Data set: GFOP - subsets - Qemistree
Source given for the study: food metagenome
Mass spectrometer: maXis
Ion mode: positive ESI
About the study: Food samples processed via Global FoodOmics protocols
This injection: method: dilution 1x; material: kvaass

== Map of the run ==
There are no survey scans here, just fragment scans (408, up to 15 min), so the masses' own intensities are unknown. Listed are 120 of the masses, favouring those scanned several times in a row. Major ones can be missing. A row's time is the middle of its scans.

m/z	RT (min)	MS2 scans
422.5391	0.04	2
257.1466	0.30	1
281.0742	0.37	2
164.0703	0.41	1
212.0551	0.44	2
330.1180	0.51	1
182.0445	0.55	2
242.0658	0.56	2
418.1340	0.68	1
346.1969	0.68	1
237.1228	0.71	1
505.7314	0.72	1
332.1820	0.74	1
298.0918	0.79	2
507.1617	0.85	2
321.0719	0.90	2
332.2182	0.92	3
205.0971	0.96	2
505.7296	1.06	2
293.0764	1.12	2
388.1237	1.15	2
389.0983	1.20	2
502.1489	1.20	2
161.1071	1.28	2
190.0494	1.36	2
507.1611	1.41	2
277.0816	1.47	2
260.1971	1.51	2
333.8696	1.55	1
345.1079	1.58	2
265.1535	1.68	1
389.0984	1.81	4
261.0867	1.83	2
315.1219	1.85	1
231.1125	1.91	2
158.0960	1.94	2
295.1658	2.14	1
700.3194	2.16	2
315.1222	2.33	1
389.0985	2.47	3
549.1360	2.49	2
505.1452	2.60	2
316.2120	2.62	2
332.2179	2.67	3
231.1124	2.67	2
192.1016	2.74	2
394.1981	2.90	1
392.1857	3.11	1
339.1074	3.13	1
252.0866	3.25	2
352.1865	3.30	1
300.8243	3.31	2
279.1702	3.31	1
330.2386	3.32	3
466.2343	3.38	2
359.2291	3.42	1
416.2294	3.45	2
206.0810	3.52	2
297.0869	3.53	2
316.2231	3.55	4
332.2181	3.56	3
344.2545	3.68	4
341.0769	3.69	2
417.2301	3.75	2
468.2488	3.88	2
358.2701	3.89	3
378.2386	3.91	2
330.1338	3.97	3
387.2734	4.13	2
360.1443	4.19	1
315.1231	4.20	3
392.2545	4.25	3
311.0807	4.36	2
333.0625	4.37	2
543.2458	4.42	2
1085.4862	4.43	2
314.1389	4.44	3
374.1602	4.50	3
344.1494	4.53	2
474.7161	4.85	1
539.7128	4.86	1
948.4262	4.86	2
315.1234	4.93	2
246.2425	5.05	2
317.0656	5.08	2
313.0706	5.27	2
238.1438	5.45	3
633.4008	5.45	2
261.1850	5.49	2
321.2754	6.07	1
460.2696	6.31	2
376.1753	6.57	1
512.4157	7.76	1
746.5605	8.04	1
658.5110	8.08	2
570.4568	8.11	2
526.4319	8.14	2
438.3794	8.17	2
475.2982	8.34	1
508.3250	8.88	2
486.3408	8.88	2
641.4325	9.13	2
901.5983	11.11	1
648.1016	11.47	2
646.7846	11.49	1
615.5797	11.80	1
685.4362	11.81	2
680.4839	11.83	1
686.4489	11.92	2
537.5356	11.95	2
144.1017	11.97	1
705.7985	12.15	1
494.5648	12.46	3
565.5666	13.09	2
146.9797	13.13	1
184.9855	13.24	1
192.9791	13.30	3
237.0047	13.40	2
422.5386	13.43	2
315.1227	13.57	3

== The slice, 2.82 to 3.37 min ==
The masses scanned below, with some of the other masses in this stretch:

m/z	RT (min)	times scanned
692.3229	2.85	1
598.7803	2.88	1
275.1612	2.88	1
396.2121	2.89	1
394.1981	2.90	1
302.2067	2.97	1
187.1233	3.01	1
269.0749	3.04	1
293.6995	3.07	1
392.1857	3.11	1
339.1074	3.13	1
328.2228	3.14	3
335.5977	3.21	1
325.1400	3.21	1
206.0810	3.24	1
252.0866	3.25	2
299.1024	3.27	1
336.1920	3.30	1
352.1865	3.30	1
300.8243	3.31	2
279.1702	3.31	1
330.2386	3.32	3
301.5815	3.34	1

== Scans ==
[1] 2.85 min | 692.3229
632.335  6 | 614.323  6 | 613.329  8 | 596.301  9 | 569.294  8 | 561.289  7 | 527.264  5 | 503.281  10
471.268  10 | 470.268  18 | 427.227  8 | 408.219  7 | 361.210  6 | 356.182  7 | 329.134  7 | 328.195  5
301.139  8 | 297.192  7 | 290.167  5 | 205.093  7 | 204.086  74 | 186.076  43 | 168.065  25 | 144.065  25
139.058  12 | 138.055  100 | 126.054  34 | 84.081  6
Low-mass fragments fit 168.065 C8H10NO3+, 144.065 C6H10NO3+, 84.081 C5H10N+.

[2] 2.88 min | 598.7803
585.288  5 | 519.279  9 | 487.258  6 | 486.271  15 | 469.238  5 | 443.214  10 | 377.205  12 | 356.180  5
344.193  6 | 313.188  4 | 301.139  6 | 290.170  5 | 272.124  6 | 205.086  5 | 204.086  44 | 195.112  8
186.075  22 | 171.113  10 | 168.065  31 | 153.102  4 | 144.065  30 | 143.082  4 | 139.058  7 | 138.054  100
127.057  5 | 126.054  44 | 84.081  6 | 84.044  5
Low-mass fragments fit 168.065 C8H10NO3+, 144.065 C6H10NO3+, 84.081 C5H10N+, 84.044 C4H6NO+.

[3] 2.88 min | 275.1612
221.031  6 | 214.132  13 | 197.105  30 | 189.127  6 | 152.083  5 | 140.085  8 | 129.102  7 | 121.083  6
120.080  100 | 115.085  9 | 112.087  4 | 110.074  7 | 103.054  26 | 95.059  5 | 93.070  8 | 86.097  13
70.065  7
Low-mass fragments fit 129.102 C6H13N2O+, 93.070 C7H9+, 70.065 C4H8N+.

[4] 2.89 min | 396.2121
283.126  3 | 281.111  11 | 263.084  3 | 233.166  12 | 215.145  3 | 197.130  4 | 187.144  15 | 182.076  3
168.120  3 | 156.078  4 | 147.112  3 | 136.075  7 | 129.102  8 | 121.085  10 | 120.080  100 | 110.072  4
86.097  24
Low-mass fragments fit 136.075 C8H10NO+, 129.102 C6H13N2O+, 120.080 C8H10N+. Often a marker: 120.080 (phenylalanine immonium); isomers are possible.

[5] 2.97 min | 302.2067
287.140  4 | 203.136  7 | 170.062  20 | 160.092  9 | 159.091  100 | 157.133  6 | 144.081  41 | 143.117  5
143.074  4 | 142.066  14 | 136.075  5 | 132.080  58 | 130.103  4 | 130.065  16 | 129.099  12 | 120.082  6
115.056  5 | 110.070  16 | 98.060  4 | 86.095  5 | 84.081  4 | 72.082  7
C14H28N3O4+; most likely C14H27N3O4 as [M+H]+. No structure assigned.
Peak formulas, by exact mass: 86.095: C5H12N+; 98.060: C5H8NO+; 130.065: C9H8N+; 132.080: C9H10N+; 136.075: C8H10NO+; 143.117: C7H15N2O+ (C7H13NO3 lost); 144.081: C10H10N+; 157.133: C8H17N2O+ (C6H11NO3 lost); 159.091: C10H11N2+

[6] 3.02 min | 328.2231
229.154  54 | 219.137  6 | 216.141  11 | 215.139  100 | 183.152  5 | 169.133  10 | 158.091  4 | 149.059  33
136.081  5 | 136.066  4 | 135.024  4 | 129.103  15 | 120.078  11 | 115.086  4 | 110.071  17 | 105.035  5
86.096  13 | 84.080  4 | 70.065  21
Tentatively CCC(C)C(NC(=O)C1CCCN1C(=O)C(N)C(C)C)C(=O)O or a related isomer (C16H29N3O4, [M+H]+).
Structure candidates for C16H29N3O4 [M+H]+, most likely first: CCC(C)C(NC(=O)C1CCCN1C(=O)C(N)C(C)C)C(=O)O, p=0.32; Diprotin B, CC(C)CC(NC(=O)C1CCCN1C(=O)C(N)C(C)C)C(=O)O, p=0.21; Ile-Pro-Val, CCC(C)C(N)C(=O)N1CCCC1C(=O)NC(C(=O)O)C(C)C, p=0.04; other, p=0.43
Peak formulas, by exact mass: 70.065: C4H8N+; 84.080: C5H10N+; 86.096: C5H12N+; 110.071: C5H8N3+; 149.059: C9H9O2+; 169.133: C9H17N2O+ (C7H13NO3 lost); 215.139: C10H19N2O3+ (C6H11NO lost); 219.137: C14H19O2+; 229.154: C11H21N2O3+ (C5H9NO lost)

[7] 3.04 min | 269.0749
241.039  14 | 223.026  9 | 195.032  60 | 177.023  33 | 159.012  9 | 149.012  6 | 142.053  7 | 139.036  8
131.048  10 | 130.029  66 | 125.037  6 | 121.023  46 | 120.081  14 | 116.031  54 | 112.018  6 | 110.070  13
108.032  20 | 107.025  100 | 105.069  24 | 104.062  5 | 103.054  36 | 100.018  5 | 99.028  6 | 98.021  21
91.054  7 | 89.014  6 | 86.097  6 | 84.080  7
Low-mass fragments fit 103.054 C8H7+, 91.054 C7H7+, 86.097 C5H12N+, 84.080 C5H10N+.

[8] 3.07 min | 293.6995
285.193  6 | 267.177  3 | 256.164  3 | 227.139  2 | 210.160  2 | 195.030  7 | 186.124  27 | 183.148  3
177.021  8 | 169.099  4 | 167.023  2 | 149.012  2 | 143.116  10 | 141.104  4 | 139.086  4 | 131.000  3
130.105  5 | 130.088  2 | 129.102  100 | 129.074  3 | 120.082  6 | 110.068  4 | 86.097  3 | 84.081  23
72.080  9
Low-mass fragments fit 84.081 C5H10N+, 72.080 C4H10N+. Often a marker: 84.081 (lysine or pipecolate immonium); isomers are possible.

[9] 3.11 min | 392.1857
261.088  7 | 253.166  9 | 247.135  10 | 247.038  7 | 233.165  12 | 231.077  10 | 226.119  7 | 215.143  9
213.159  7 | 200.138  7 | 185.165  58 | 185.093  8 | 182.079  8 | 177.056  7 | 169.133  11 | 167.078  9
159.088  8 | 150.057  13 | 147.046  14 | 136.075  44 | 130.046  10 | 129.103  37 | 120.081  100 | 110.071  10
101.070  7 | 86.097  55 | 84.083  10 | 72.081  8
Low-mass fragments fit 169.133 C9H17N2O+, 136.075 C8H10NO+, 120.081 C8H10N+, 101.070 C4H9N2O+, 86.097 C5H12N+, 72.081 C4H10N+. Often a marker: 136.075 (tyrosine immonium), 120.081 (phenylalanine immonium), 86.097 (leucine or isoleucine immonium); isomers are possible.

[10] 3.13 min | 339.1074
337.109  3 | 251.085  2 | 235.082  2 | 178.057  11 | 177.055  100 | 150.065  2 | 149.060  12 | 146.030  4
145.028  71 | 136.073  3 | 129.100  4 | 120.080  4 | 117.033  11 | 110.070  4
Tentatively 4-P-Coumaroylquinic acid, O=C(C=Cc1ccc(O)cc1)OC1C(O)CC(O)(C(=O)O)CC1O or a related isomer (C16H18O8, [M+H]+). A better scan would help confirm this.
Peak formulas, by exact mass: 117.033: C8H5O+; 145.028: C9H5O2+ (C7H14O6 lost); 149.060: C9H9O2+ (C7H10O6 lost); 177.055: C10H9O3+ (C6H10O5 lost)

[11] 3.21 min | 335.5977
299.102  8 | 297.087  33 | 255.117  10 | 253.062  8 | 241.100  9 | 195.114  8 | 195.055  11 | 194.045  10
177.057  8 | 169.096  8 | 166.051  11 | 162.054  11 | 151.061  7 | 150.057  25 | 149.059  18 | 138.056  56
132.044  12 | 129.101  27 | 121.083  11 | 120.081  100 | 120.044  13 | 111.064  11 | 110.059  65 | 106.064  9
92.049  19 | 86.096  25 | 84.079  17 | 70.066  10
Low-mass fragments fit 120.081 C8H10N+, 110.059 C6H8NO+, 92.049 C6H6N+, 86.096 C5H12N+. Often a marker: 120.081 (phenylalanine immonium), 86.096 (leucine or isoleucine immonium); isomers are possible.

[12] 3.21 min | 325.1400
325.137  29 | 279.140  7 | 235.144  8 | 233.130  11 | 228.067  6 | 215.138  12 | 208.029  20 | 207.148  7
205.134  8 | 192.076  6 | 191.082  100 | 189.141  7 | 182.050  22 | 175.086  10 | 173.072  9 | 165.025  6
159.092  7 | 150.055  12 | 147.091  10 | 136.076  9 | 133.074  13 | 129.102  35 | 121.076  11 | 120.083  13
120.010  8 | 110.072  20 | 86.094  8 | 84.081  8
Tentative composition C15H21N2O6+. A better scan would help confirm this.

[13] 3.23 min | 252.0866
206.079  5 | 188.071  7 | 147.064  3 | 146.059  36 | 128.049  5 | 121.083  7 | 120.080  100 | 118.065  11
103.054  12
[M+H]+ of C12H13NO5; best candidate, uncertain: n-carboxyacetyl-d-phenylalanine, O=C(O)CC(=O)NC(Cc1ccccc1)C(=O)O.
Structure candidates for C12H13NO5 [M+H]+, most likely first: n-carboxyacetyl-d-phenylalanine, O=C(O)CC(=O)NC(Cc1ccccc1)C(=O)O, p=0.52; other, p=0.48
Peak formulas, by exact mass: 103.054: C8H7+ (C4H7NO5 lost); 118.065: C8H8N+ (C4H6O5 lost); 120.080: C8H10N+ (C4H4O5 lost); 128.049: C9H6N+ (C3H8O5 lost); 146.059: C9H8NO+ (C3H6O4 lost); 188.071: C11H10NO2+ (CH2O2 + H2O lost)

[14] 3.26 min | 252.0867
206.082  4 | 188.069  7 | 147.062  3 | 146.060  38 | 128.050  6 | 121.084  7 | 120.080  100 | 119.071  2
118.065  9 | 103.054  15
[M+H]+ of C12H13NO5; best candidate, uncertain: n-carboxyacetyl-d-phenylalanine, O=C(O)CC(=O)NC(Cc1ccccc1)C(=O)O.
Structure candidates for C12H13NO5 [M+H]+, most likely first: n-carboxyacetyl-d-phenylalanine, O=C(O)CC(=O)NC(Cc1ccccc1)C(=O)O, p=0.52; other, p=0.48
Peak formulas, by exact mass: 103.054: C8H7+ (C4H7NO5 lost); 118.065: C8H8N+ (C4H6O5 lost); 120.080: C8H10N+ (C4H4O5 lost); 128.050: C9H6N+ (C3H8O5 lost); 146.060: C9H8NO+ (C3H6O4 lost); 188.069: C11H10NO2+ (CH2O2 + H2O lost)

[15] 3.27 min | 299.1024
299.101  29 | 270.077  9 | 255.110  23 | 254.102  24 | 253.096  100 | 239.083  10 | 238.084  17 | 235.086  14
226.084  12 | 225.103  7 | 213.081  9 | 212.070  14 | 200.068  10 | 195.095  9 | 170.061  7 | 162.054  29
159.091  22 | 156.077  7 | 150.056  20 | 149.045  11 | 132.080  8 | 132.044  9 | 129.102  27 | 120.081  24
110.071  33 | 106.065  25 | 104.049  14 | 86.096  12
C16H15N2O4+; most likely C16H14N2O4 as [M+H]+. No structure assigned.
Structure candidates for C16H14N2O4 [M+H]+, most likely first: O=C(O)C1CC(C=Cn2ccc3cc(O)c(O)cc32)=CC=N1 (in silico), p=0.18; other, p=0.82
Peak formulas, by exact mass: 104.049: C7H6N+ (C9H9NO4 lost); 106.065: C7H8N+ (C9H7NO4 lost); 120.081: C8H10N+ (C8H5NO4 lost); 132.044: C8H6NO+ (C8H9NO3 lost); 132.080: C9H10N+ (C7H5NO4 lost); 159.091: C10H11N2+ (C6H4O4 lost); 162.054: C9H8NO2+ (C7H7NO2 lost); 212.070: C13H10NO2+ (C3H5NO2 lost); 235.086: C15H11N2O+ (CH2O2 + H2O lost); 253.096: C15H13N2O2+ (CH2O2 lost); 299.101: C16H15N2O4+ (precursor)

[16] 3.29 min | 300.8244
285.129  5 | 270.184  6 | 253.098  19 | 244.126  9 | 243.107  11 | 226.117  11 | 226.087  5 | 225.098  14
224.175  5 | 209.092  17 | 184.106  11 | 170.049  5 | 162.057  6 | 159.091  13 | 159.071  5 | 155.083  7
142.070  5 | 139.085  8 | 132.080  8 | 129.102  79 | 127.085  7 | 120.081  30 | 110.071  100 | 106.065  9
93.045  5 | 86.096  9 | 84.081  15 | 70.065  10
Low-mass fragments fit 93.045 C5H5N2+, 86.096 C5H12N+, 84.081 C5H10N+, 70.065 C4H8N+.

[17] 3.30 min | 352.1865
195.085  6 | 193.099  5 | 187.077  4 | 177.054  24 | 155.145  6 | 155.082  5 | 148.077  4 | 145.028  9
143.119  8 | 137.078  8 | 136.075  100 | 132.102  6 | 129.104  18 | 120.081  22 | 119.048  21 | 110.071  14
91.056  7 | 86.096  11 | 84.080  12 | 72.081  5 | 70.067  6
C17H26N3O5+; most likely C17H25N3O5 as [M+H]+. No structure assigned.
Structure candidates for C17H25N3O5 [M+H]+, most likely first: Gly-Tyr-Leu, CC(C)CC(NC(=O)C(Cc1ccc(O)cc1)NC(=O)CN)C(=O)O, p=0.07; Gly-Leu-Tyr, CC(C)CC(NC(=O)CN)C(=O)NC(Cc1ccc(O)cc1)C(=O)O, p=0.04; other, p=0.89
Peak formulas, by exact mass: 72.081: C4H10N+; 84.080: C5H10N+; 86.096: C5H12N+; 110.071: C5H8N3+; 119.048: C8H7O+; 120.081: C8H10N+; 132.102: C6H14NO2+; 136.075: C8H10NO+; 145.028: C9H5O2+; 177.054: C10H9O3+ (C7H17N3O2 lost)

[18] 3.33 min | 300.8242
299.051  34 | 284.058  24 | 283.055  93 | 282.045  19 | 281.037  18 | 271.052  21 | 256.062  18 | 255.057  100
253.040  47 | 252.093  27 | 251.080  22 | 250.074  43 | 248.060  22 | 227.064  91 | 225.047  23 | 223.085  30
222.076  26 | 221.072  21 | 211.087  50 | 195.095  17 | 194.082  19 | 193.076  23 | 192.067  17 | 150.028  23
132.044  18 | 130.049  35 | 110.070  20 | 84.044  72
Low-mass fragments fit 84.044 C4H6NO+. Often a marker: 84.044 (glutamate or glutamine fragment); isomers are possible.

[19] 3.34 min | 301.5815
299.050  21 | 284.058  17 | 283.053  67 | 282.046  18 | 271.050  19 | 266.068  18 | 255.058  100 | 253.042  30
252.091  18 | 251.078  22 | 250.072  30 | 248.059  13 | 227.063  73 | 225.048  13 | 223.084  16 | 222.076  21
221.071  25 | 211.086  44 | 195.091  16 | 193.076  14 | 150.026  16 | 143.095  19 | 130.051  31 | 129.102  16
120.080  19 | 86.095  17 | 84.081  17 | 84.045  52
Low-mass fragments fit 86.095 C5H12N+, 84.081 C5H10N+, 84.045 C4H6NO+. Often a marker: 86.095 (leucine or isoleucine immonium), 84.081 (lysine or pipecolate immonium), 84.045 (glutamate or glutamine fragment); isomers are possible.

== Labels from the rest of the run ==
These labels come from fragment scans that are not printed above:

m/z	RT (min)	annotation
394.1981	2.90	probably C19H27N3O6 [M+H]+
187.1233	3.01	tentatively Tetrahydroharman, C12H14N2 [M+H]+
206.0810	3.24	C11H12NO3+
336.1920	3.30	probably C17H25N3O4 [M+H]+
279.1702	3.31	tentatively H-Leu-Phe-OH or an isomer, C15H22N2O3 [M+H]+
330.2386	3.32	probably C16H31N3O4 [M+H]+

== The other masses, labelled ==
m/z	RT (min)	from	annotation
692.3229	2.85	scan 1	unlabelled
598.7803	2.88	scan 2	unlabelled
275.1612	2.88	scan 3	unlabelled
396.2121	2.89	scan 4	unlabelled
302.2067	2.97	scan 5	probably C14H27N3O4 [M+H]+
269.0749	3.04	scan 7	unlabelled
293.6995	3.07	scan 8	unlabelled
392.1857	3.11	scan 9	unlabelled
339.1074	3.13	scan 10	tentatively 4-P-Coumaroylquinic acid or an isomer, C16H18O8 [M+H]+
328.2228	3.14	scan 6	tentatively CCC(C)C(NC(=O)C1CCCN1C(=O)C(N)C(C)C)C(=O)O or an isomer, C16H29N3O4 [M+H]+
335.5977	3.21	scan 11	unlabelled
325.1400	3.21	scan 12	tentatively C15H21N2O6+
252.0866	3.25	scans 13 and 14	tentatively n-carboxyacetyl-d-phenylalanine, C12H13NO5 [M+H]+
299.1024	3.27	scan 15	probably C16H14N2O4 [M+H]+
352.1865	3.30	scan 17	probably C17H25N3O5 [M+H]+
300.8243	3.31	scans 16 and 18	unlabelled
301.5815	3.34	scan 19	unlabelled